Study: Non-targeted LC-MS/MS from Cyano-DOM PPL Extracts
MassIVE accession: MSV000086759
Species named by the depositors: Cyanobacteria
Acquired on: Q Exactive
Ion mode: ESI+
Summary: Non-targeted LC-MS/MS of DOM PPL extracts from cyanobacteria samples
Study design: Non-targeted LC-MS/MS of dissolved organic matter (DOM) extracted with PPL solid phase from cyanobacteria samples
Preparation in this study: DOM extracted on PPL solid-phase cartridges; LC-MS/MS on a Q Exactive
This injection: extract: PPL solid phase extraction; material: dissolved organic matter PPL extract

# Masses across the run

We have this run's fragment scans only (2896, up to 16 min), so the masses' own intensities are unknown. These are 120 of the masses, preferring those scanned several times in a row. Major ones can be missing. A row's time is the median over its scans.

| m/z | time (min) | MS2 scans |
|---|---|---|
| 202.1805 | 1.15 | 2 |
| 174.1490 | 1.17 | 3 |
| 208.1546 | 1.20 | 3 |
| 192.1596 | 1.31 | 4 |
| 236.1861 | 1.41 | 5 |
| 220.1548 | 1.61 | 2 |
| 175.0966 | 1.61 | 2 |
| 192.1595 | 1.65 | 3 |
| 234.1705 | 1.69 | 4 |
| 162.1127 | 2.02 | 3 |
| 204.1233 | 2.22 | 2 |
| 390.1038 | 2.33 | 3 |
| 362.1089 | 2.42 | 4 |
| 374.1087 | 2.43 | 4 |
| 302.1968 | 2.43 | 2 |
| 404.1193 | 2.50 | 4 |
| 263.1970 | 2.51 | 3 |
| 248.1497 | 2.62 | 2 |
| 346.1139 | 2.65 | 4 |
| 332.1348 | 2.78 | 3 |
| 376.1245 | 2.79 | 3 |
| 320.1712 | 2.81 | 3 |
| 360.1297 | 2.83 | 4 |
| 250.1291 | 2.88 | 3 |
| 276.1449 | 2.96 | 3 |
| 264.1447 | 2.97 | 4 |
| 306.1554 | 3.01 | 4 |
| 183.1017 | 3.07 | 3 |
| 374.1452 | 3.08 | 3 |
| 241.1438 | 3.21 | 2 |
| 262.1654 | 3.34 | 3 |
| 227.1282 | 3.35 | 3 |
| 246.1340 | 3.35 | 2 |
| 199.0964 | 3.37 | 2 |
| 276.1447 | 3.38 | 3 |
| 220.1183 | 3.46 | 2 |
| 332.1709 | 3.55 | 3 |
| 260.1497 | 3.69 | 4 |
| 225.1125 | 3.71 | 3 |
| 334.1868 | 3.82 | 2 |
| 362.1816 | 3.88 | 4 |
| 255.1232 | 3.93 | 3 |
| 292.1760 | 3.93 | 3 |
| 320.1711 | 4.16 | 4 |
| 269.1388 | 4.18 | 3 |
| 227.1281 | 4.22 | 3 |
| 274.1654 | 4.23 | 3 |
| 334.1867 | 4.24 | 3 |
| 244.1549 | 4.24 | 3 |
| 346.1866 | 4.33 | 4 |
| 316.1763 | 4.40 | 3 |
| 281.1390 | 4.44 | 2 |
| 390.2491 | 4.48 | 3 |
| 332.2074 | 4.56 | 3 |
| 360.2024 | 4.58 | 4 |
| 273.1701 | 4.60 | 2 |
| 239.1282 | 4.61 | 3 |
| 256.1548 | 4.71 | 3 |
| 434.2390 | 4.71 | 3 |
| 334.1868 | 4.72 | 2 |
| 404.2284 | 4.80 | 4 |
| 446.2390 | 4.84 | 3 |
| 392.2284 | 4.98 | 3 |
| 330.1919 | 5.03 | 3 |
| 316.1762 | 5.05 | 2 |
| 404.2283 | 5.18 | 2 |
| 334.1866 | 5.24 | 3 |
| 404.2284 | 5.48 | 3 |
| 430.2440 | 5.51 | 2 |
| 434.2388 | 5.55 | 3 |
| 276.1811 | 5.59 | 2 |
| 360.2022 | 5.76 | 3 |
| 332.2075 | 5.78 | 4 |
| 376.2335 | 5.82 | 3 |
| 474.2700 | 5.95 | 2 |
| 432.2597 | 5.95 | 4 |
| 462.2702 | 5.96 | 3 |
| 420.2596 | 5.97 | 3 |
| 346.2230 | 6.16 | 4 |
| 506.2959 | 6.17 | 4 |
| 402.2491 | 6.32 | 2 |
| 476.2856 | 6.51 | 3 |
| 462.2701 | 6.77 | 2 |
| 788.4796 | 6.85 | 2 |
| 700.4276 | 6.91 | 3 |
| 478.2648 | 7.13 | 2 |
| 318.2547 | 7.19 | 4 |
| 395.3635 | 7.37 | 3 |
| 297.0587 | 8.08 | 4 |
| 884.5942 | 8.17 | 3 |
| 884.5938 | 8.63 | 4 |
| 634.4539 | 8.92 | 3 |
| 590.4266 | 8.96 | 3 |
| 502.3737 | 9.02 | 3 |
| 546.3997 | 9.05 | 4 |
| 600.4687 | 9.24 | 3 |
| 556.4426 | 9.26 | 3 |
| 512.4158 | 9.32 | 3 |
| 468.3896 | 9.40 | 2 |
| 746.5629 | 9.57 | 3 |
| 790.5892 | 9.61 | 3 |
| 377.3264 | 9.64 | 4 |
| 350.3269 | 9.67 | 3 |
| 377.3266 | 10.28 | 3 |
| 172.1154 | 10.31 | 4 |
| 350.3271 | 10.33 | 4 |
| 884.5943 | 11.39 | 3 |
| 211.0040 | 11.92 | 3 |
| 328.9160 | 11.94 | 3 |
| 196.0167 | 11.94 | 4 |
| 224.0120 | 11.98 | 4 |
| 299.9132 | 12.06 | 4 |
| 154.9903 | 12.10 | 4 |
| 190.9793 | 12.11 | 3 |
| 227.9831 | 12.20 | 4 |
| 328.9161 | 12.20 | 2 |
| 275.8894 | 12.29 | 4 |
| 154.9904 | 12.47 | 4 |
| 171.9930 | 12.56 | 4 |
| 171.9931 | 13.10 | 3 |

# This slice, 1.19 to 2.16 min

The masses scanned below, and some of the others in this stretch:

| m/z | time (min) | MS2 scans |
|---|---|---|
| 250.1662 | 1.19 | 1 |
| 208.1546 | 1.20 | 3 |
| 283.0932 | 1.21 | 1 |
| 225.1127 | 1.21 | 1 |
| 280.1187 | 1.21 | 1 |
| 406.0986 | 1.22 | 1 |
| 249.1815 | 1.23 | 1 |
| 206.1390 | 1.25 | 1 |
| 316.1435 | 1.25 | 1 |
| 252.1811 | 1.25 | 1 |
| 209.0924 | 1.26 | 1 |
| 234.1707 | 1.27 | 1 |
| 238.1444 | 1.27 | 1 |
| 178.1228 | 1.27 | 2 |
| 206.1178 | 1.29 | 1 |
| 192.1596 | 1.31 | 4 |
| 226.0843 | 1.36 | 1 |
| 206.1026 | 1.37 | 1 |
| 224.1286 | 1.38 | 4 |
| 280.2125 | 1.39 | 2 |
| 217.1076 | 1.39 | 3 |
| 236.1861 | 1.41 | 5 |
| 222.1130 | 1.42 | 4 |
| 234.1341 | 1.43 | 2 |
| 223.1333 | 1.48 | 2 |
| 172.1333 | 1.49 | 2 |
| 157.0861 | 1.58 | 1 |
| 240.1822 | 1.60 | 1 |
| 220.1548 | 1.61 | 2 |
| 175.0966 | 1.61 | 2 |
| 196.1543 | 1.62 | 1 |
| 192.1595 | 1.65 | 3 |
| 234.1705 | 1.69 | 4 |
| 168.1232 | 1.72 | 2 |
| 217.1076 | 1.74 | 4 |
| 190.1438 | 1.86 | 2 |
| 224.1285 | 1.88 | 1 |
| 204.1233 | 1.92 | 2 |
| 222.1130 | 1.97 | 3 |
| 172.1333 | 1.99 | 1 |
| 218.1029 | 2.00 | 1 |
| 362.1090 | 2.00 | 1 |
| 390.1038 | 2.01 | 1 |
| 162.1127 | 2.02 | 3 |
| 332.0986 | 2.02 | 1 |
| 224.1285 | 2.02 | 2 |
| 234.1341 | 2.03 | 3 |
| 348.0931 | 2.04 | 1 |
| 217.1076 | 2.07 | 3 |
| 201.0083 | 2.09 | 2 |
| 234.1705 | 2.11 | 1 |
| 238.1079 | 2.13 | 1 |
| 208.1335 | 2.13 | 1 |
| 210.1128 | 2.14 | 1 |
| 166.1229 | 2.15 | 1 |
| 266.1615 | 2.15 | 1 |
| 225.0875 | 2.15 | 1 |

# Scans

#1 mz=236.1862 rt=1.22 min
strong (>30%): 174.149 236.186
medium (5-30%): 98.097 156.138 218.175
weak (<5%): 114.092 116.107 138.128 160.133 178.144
Ion formula C11H26NO4+; adduct and structure open. (p = 1.00).
Peak assignments: m/z 236.186 C11H26NO4+ precursor; m/z 218.175 C11H24NO3+; m/z 178.144 C8H20NO3+; m/z 174.149 C9H20NO2+; m/z 160.133 C8H18NO2+; m/z 156.138 C9H18NO+; m/z 116.107 C6H14NO+; m/z 114.092 C6H12NO+; m/z 98.097 C6H12N+

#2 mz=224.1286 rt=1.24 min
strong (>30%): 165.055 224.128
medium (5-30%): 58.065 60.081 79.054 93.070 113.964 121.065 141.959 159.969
Ion formula C12H18NO3+; adduct and structure open. (p = 1.00).
Peak assignments: m/z 224.128 C12H18NO3+ precursor; m/z 165.055 C9H9O3+; m/z 121.065 C8H9O+; m/z 93.070 C7H9+; m/z 79.054 C6H7+; m/z 60.081 C3H10N+; m/z 58.065 C3H8N+

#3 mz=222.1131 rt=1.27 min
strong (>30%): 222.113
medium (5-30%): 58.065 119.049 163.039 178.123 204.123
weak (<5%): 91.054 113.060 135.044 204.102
Ion formula C12H16NO3+; adduct and structure open. (p = 0.99).
Peak assignments: m/z 222.113 C12H16NO3+ precursor; m/z 204.102 C12H14NO2+; m/z 178.123 C11H16NO+; m/z 163.039 C9H7O3+; m/z 135.044 C8H7O2+; m/z 119.049 C8H7O+; m/z 113.060 C6H9O2+; m/z 91.054 C7H7+; m/z 58.065 C3H8N+

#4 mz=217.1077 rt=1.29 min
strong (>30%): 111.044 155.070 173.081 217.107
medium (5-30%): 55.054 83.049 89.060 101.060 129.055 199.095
Ion formula C10H17O5+; adduct and structure open. (p = 0.99).
Peak assignments: m/z 217.107 C10H17O5+ precursor; m/z 199.095 C10H15O4+; m/z 173.081 C8H13O4+; m/z 155.070 C8H11O3+; m/z 129.055 C6H9O3+; m/z 111.044 C6H7O2+; m/z 101.060 C5H9O2+; m/z 89.060 C4H9O2+; m/z 83.049 C5H7O+; m/z 55.054 C4H7+

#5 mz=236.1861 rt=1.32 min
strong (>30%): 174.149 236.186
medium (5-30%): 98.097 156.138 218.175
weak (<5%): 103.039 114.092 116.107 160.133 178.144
Ion C11H26NO4+, likely [M+H]+ of C11H25NO4; structure open. (p = 0.98).
Peak assignments: m/z 236.186 C11H26NO4+ precursor; m/z 218.175 C11H24NO3+; m/z 178.144 C8H20NO3+; m/z 174.149 C9H20NO2+; m/z 160.133 C8H18NO2+; m/z 156.138 C9H18NO+; m/z 116.107 C6H14NO+; m/z 114.092 C6H12NO+; m/z 103.039 C4H7O3+; m/z 98.097 C6H12N+
Structure candidates for C11H25NO4 [M+H]+, most likely first: CC(O)CN(CC(C)O)CC(C)OCCO: 38%; not listed: 62%

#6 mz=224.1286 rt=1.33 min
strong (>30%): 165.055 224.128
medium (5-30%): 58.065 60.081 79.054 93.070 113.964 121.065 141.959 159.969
Ion formula C12H18NO3+; adduct and structure open. (p = 1.00).
Peak assignments: m/z 224.128 C12H18NO3+ precursor; m/z 165.055 C9H9O3+; m/z 121.065 C8H9O+; m/z 93.070 C7H9+; m/z 79.054 C6H7+; m/z 60.081 C3H10N+; m/z 58.065 C3H8N+

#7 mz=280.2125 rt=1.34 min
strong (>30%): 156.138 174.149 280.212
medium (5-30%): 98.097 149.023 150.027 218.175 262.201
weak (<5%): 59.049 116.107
Ion C13H30NO5+, likely [M+H]+ of C13H29NO5; structure open. (p = 0.95).
Peak assignments: m/z 280.212 C13H30NO5+ precursor; m/z 262.201 C13H28NO4+; m/z 218.175 C11H24NO3+; m/z 174.149 C9H20NO2+; m/z 116.107 C6H14NO+; m/z 98.097 C6H12N+; m/z 59.049 C3H7O+

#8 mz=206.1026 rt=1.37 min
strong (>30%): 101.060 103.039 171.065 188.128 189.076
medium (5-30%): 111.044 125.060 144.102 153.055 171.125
Ion formula C8H16NO5+; adduct and structure open. (p = 0.93).
Peak assignments: m/z 189.076 C8H13O5+; m/z 171.065 C8H11O4+; m/z 153.055 C8H9O3+; m/z 144.102 C7H14NO2+; m/z 125.060 C7H9O2+; m/z 111.044 C6H7O2+; m/z 103.039 C4H7O3+; m/z 101.060 C5H9O2+

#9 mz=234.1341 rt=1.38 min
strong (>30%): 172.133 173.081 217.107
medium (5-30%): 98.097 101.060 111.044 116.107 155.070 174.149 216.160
Ion formula C10H20NO5+; adduct and structure open. (p = 1.00).
Peak assignments: m/z 217.107 C10H17O5+; m/z 173.081 C8H13O4+; m/z 172.133 C9H18NO2+; m/z 155.070 C8H11O3+; m/z 111.044 C6H7O2+; m/z 101.060 C5H9O2+

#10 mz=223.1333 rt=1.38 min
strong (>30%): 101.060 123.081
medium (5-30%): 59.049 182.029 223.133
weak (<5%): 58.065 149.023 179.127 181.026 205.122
Ion C13H19O3+, likely [M+H]+ of C13H18O3; structure open. (p = 0.96).
Peak assignments: m/z 223.133 C13H19O3+ precursor; m/z 205.122 C13H17O2+; m/z 101.060 C5H9O2+; m/z 59.049 C3H7O+

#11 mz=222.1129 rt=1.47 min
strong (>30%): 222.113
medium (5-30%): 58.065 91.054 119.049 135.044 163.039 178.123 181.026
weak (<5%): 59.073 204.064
Ion formula C12H16NO3+; adduct and structure open. (p = 1.00).
Peak assignments: m/z 222.113 C12H16NO3+ precursor; m/z 178.123 C11H16NO+; m/z 163.039 C9H7O3+; m/z 135.044 C8H7O2+; m/z 119.049 C8H7O+; m/z 91.054 C7H7+; m/z 58.065 C3H8N+
Structure candidates for C12H16NO3 [M]+, most likely first: C[N+](C)(C)CC(=O)c1ccc(C(=O)O)cc1 (in silico): 9%; C[N+](C)(C)C(C(=O)O)C(=O)c1ccccc1 (in silico): 7%; not listed: 84%

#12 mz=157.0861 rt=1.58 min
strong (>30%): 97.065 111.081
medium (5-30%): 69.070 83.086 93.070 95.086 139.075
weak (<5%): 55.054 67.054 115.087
Ion formula C8H13O3+; adduct and structure open. (p = 1.00).
Peak assignments: m/z 139.075 C8H11O2+; m/z 111.081 C7H11O+; m/z 97.065 C6H9O+; m/z 95.086 C7H11+; m/z 93.070 C7H9+; m/z 83.086 C6H11+; m/z 69.070 C5H9+; m/z 55.054 C4H7+

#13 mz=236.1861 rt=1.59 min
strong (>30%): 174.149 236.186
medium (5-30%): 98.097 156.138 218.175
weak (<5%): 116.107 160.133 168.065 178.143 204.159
Ion C11H26NO4+, likely [M+H]+ of C11H25NO4; structure open. (p = 0.98).
Peak assignments: m/z 236.186 C11H26NO4+ precursor; m/z 218.175 C11H24NO3+; m/z 204.159 C10H22NO3+; m/z 178.143 C8H20NO3+; m/z 174.149 C9H20NO2+; m/z 160.133 C8H18NO2+; m/z 156.138 C9H18NO+; m/z 116.107 C6H14NO+; m/z 98.097 C6H12N+
Structure candidates for C11H25NO4 [M+H]+, most likely first: CC(O)CN(CC(C)O)CC(C)OCCO: 38%; not listed: 62%

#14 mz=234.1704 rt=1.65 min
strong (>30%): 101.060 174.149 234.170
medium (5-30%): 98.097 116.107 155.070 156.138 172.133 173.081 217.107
Ion C11H24NO4+, likely [M+H]+ of C11H23NO4; structure open. (p = 0.97). Likely class: Carboxylic acids and derivatives.
Peak assignments: m/z 234.170 C11H24NO4+ precursor; m/z 174.149 C9H20NO2+; m/z 172.133 C9H18NO2+; m/z 156.138 C9H18NO+; m/z 116.107 C6H14NO+; m/z 101.060 C5H9O2+; m/z 98.097 C6H12N+

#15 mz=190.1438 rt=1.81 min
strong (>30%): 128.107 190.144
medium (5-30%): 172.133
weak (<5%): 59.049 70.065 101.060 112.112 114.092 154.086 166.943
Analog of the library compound (CC(O)CNCCCO); mass difference +56.0262, +C3H4O. Likely C9H19NO3, observed as [M+H]+. The link is tentative.
Peak assignments: m/z 190.144 C9H20NO3+ precursor; m/z 172.133 C9H18NO2+; m/z 128.107 C7H14NO+; m/z 114.092 C6H12NO+; m/z 70.065 C4H8N+; m/z 59.049 C3H7O+

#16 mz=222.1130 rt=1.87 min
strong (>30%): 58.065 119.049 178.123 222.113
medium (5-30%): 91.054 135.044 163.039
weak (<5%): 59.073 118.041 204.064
Ion formula C12H16NO3+; adduct and structure open. (p = 1.00).
Peak assignments: m/z 222.113 C12H16NO3+ precursor; m/z 178.123 C11H16NO+; m/z 163.039 C9H7O3+; m/z 135.044 C8H7O2+; m/z 119.049 C8H7O+; m/z 91.054 C7H7+; m/z 58.065 C3H8N+
Structure candidates for C12H16NO3 [M]+, most likely first: C[N+](C)(C)CC(=O)c1ccc(C(=O)O)cc1 (in silico): 9%; C[N+](C)(C)C(C(=O)O)C(=O)c1ccccc1 (in silico): 7%; not listed: 84%

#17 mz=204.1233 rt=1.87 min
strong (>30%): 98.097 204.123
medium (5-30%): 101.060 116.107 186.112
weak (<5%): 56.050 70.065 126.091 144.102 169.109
Ion formula C9H18NO4+; adduct and structure open. (p = 1.00).
Peak assignments: m/z 204.123 C9H18NO4+ precursor; m/z 186.112 C9H16NO3+; m/z 144.102 C7H14NO2+; m/z 126.091 C7H12NO+; m/z 116.107 C6H14NO+; m/z 101.060 C5H9O2+; m/z 98.097 C6H12N+; m/z 70.065 C4H8N+; m/z 56.050 C3H6N+

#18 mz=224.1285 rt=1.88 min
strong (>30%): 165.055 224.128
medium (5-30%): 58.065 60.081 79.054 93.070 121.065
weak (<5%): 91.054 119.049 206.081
Ion formula C12H18NO3+; adduct and structure open. (p = 1.00).
Peak assignments: m/z 224.128 C12H18NO3+ precursor; m/z 165.055 C9H9O3+; m/z 121.065 C8H9O+; m/z 119.049 C8H7O+; m/z 93.070 C7H9+; m/z 91.054 C7H7+; m/z 79.054 C6H7+; m/z 60.081 C3H10N+; m/z 58.065 C3H8N+

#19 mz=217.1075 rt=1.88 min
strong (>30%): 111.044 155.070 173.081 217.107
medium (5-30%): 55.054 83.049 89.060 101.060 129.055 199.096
Ion formula C10H17O5+; adduct and structure open. (p = 0.95).
Peak assignments: m/z 217.107 C10H17O5+ precursor; m/z 199.096 C10H15O4+; m/z 173.081 C8H13O4+; m/z 155.070 C8H11O3+; m/z 129.055 C6H9O3+; m/z 111.044 C6H7O2+; m/z 101.060 C5H9O2+; m/z 89.060 C4H9O2+; m/z 83.049 C5H7O+; m/z 55.054 C4H7+

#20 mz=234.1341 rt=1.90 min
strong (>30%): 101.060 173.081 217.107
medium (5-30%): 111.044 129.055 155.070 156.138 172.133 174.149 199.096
Ion formula C10H20NO5+; adduct and structure open. (p = 1.00).
Peak assignments: m/z 217.107 C10H17O5+; m/z 199.096 C10H15O4+; m/z 173.081 C8H13O4+; m/z 172.133 C9H18NO2+; m/z 156.138 C9H18NO+; m/z 155.070 C8H11O3+; m/z 129.055 C6H9O3+; m/z 111.044 C6H7O2+; m/z 101.060 C5H9O2+

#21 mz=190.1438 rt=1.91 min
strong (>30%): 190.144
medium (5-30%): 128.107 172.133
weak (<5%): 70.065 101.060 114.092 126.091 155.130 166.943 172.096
Ion C9H20NO3+, likely [M+H]+ of C9H19NO3; structure open. (p = 0.92).
Peak assignments: m/z 190.144 C9H20NO3+ precursor; m/z 172.133 C9H18NO2+; m/z 128.107 C7H14NO+; m/z 126.091 C7H12NO+; m/z 114.092 C6H12NO+; m/z 101.060 C5H9O2+; m/z 70.065 C4H8N+

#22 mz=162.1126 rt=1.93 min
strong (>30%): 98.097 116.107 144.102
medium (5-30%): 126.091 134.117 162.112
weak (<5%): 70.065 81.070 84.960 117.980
Ion formula C7H16NO3+; adduct and structure open. (p = 1.00). Likely class: Carboxylic acids and derivatives.
Peak assignments: m/z 162.112 C7H16NO3+ precursor; m/z 144.102 C7H14NO2+; m/z 134.117 C6H16NO2+; m/z 126.091 C7H12NO+; m/z 116.107 C6H14NO+; m/z 98.097 C6H12N+

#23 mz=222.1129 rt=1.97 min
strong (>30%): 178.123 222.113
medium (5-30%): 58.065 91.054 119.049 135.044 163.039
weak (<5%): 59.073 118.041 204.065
Ion formula C12H16NO3+; adduct and structure open. (p = 1.00).
Peak assignments: m/z 222.113 C12H16NO3+ precursor; m/z 178.123 C11H16NO+; m/z 163.039 C9H7O3+; m/z 135.044 C8H7O2+; m/z 119.049 C8H7O+; m/z 91.054 C7H7+; m/z 58.065 C3H8N+
Structure candidates for C12H16NO3 [M]+, most likely first: C[N+](C)(C)CC(=O)c1ccc(C(=O)O)cc1 (in silico): 9%; C[N+](C)(C)C(C(=O)O)C(=O)c1ccccc1 (in silico): 7%; not listed: 84%

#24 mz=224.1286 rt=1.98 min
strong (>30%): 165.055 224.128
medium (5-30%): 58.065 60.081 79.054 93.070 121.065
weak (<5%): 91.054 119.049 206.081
Ion formula C12H18NO3+; adduct and structure open. (p = 1.00).
Peak assignments: m/z 224.128 C12H18NO3+ precursor; m/z 165.055 C9H9O3+; m/z 121.065 C8H9O+; m/z 119.049 C8H7O+; m/z 93.070 C7H9+; m/z 91.054 C7H7+; m/z 79.054 C6H7+; m/z 60.081 C3H10N+; m/z 58.065 C3H8N+

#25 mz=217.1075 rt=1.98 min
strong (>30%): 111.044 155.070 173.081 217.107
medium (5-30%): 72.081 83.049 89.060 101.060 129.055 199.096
Ion formula C10H17O5+; adduct and structure open. (p = 0.95).
Peak assignments: m/z 217.107 C10H17O5+ precursor; m/z 199.096 C10H15O4+; m/z 173.081 C8H13O4+; m/z 155.070 C8H11O3+; m/z 129.055 C6H9O3+; m/z 111.044 C6H7O2+; m/z 101.060 C5H9O2+; m/z 89.060 C4H9O2+; m/z 83.049 C5H7O+

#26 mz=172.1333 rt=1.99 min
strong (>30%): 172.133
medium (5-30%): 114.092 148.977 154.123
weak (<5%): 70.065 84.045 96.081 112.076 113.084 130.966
Ion formula C9H18NO2+; adduct and structure open. (p = 0.99).
Peak assignments: m/z 172.133 C9H18NO2+ precursor; m/z 154.123 C9H16NO+; m/z 114.092 C6H12NO+; m/z 112.076 C6H10NO+; m/z 96.081 C6H10N+; m/z 84.045 C4H6NO+; m/z 70.065 C4H8N+

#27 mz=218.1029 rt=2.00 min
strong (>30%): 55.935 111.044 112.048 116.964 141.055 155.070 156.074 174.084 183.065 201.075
Ion formula C9H16NO5+; adduct and structure open. (p = 0.92).
Peak assignments: m/z 201.075 C9H13O5+; m/z 183.065 C9H11O4+; m/z 155.070 C8H11O3+; m/z 141.055 C7H9O3+; m/z 111.044 C6H7O2+

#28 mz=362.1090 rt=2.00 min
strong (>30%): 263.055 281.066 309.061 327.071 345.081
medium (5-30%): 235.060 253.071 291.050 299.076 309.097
Ion C14H20NO10+, likely [M+NH4]+ of C14H16O10; structure open. (p = 0.99).
Peak assignments: m/z 345.081 C14H17O10+; m/z 327.071 C14H15O9+; m/z 309.061 C14H13O8+; m/z 299.076 C13H15O8+; m/z 291.050 C14H11O7+; m/z 281.066 C13H13O7+; m/z 263.055 C13H11O6+; m/z 253.071 C12H13O6+; m/z 235.060 C12H11O5+

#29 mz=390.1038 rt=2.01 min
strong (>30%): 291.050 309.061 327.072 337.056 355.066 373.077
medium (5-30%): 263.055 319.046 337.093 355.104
Ion C15H20NO11+, likely [M+NH4]+ of C15H16O11; structure open. (p = 0.99).
Peak assignments: m/z 373.077 C15H17O11+; m/z 355.066 C15H15O10+; m/z 337.056 C15H13O9+; m/z 327.072 C14H15O9+; m/z 319.046 C15H11O8+; m/z 309.061 C14H13O8+; m/z 291.050 C14H11O7+; m/z 263.055 C13H11O6+

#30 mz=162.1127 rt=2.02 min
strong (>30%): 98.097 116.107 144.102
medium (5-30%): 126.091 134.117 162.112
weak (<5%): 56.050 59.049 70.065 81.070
Ion formula C7H16NO3+; adduct and structure open. (p = 1.00). Likely class: Carboxylic acids and derivatives.
Peak assignments: m/z 162.112 C7H16NO3+ precursor; m/z 144.102 C7H14NO2+; m/z 134.117 C6H16NO2+; m/z 126.091 C7H12NO+; m/z 116.107 C6H14NO+; m/z 98.097 C6H12N+

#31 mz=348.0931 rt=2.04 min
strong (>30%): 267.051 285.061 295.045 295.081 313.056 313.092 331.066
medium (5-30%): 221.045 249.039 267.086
Ion C13H18NO10+, likely [M+NH4]+ of C13H14O10; structure open. (p = 0.98). Likely class: Carboxylic acids and derivatives.
Peak assignments: m/z 331.066 C13H15O10+; m/z 313.056 C13H13O9+; m/z 295.045 C13H11O8+; m/z 285.061 C12H13O8+; m/z 267.051 C12H11O7+; m/z 249.039 C12H9O6+; m/z 221.045 C11H9O5+

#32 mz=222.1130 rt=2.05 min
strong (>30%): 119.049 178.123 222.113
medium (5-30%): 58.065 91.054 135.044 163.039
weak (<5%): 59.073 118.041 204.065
Ion formula C12H16NO3+; adduct and structure open. (p = 1.00).
Peak assignments: m/z 222.113 C12H16NO3+ precursor; m/z 178.123 C11H16NO+; m/z 163.039 C9H7O3+; m/z 135.044 C8H7O2+; m/z 119.049 C8H7O+; m/z 91.054 C7H7+; m/z 58.065 C3H8N+
Structure candidates for C12H16NO3 [M]+, most likely first: C[N+](C)(C)CC(=O)c1ccc(C(=O)O)cc1 (in silico): 9%; C[N+](C)(C)C(C(=O)O)C(=O)c1ccccc1 (in silico): 7%; not listed: 84%

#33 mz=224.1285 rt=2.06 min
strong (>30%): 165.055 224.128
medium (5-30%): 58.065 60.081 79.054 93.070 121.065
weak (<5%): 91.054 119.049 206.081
Ion formula C12H18NO3+; adduct and structure open. (p = 1.00).
Peak assignments: m/z 224.128 C12H18NO3+ precursor; m/z 165.055 C9H9O3+; m/z 121.065 C8H9O+; m/z 119.049 C8H7O+; m/z 93.070 C7H9+; m/z 91.054 C7H7+; m/z 79.054 C6H7+; m/z 60.081 C3H10N+; m/z 58.065 C3H8N+

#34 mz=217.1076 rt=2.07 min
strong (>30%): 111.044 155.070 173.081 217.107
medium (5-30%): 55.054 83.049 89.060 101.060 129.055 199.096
Ion formula C10H17O5+; adduct and structure open. (p = 0.95).
Peak assignments: m/z 217.107 C10H17O5+ precursor; m/z 199.096 C10H15O4+; m/z 173.081 C8H13O4+; m/z 155.070 C8H11O3+; m/z 129.055 C6H9O3+; m/z 111.044 C6H7O2+; m/z 101.060 C5H9O2+; m/z 89.060 C4H9O2+; m/z 83.049 C5H7O+; m/z 55.054 C4H7+

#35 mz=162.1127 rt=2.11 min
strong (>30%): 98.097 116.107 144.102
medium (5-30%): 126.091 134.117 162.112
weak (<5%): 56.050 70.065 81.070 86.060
Ion formula C7H16NO3+; adduct and structure open. (p = 1.00). Likely class: Carboxylic acids and derivatives.
Peak assignments: m/z 162.112 C7H16NO3+ precursor; m/z 144.102 C7H14NO2+; m/z 134.117 C6H16NO2+; m/z 126.091 C7H12NO+; m/z 116.107 C6H14NO+; m/z 98.097 C6H12N+

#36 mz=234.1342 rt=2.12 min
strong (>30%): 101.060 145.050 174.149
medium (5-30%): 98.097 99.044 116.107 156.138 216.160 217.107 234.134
Ion formula C10H20NO5+; adduct and structure open. (p = 0.99).
Peak assignments: m/z 234.134 C10H20NO5+ precursor; m/z 217.107 C10H17O5+; m/z 156.138 C9H18NO+; m/z 145.050 C6H9O4+; m/z 116.107 C6H14NO+; m/z 101.060 C5H9O2+; m/z 99.044 C5H7O2+; m/z 98.097 C6H12N+

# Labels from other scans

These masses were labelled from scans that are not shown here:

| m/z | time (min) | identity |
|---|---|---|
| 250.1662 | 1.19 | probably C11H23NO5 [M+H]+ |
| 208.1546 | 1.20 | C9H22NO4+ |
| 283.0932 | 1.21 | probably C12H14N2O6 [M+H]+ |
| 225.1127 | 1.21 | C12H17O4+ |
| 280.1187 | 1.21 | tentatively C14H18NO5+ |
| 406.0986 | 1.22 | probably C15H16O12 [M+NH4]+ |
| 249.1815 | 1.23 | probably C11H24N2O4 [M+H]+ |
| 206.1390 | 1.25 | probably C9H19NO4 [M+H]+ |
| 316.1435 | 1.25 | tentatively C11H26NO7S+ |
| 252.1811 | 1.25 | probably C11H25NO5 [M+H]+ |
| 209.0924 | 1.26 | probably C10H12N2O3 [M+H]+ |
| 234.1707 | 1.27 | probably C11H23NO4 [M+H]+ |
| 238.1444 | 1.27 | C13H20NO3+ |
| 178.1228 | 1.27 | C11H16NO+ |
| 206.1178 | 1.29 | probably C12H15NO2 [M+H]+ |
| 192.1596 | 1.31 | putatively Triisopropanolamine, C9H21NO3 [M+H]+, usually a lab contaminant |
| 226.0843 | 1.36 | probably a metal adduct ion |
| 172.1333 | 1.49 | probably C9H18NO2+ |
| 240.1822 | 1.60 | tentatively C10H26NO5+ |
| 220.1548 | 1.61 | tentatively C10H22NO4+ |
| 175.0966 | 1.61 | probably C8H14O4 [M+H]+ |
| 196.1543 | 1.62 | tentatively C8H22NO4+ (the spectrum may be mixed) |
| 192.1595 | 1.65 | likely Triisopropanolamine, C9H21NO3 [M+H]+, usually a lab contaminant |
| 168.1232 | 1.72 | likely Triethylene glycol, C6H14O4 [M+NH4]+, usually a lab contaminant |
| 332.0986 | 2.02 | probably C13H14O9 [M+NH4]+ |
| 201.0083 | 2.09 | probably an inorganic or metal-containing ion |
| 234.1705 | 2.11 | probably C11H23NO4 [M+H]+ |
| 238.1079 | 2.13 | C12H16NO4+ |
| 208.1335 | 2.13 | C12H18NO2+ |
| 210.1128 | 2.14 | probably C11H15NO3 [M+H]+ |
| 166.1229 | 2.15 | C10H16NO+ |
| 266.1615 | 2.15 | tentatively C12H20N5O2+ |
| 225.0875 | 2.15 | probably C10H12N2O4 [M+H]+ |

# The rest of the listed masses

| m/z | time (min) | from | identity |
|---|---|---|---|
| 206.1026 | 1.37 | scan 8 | C8H16NO5+ |
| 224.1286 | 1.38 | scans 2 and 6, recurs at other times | C12H18NO3+ (perhaps background, or a peak's tail) |
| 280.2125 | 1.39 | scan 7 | probably C13H29NO5 [M+H]+ |
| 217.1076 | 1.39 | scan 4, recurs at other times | C10H17O5+ (perhaps background, or a peak's tail) |
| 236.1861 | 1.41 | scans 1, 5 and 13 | probably C11H25NO4 [M+H]+ |
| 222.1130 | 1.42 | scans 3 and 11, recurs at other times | C12H16NO3+ (perhaps background, or a peak's tail) |
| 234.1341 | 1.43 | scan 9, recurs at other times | C10H20NO5+ (perhaps background, or a peak's tail) |
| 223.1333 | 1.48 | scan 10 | probably C13H18O3 [M+H]+ |
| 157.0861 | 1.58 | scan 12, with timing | probably [M+H-H2O]+ of the molecule that gives 175.0966 (C8H14O4) |
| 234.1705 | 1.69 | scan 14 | probably C11H23NO4 [M+H]+ |
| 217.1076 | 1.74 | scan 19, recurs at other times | C10H17O5+ (perhaps background, or a peak's tail) |
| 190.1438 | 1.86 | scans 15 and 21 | probably C9H19NO3 [M+H]+ |
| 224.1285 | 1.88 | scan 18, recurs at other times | C12H18NO3+ (perhaps background, or a peak's tail) |
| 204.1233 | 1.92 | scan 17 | C9H18NO4+ |
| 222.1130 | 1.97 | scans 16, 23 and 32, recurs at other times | C12H16NO3+ (perhaps background, or a peak's tail) |
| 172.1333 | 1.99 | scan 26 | C9H18NO2+ |
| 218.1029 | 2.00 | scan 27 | C9H16NO5+ |
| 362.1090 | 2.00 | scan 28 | probably C14H16O10 [M+NH4]+ |
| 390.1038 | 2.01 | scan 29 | probably C15H16O11 [M+NH4]+ |
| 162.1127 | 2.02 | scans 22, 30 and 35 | C7H16NO3+ |
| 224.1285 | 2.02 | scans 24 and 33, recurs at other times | C12H18NO3+ (perhaps background, or a peak's tail) |
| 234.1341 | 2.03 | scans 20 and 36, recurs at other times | C10H20NO5+ (perhaps background, or a peak's tail) |
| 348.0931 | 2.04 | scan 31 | probably C13H14O10 [M+NH4]+ |
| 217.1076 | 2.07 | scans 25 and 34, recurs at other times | C10H17O5+ (perhaps background, or a peak's tail) |

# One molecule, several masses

- At 1.61 min, 2 masses probably come from one molecule, C8H14O4: 175.0966 [M+H]+ and 157.0861 [M+H-H2O]+.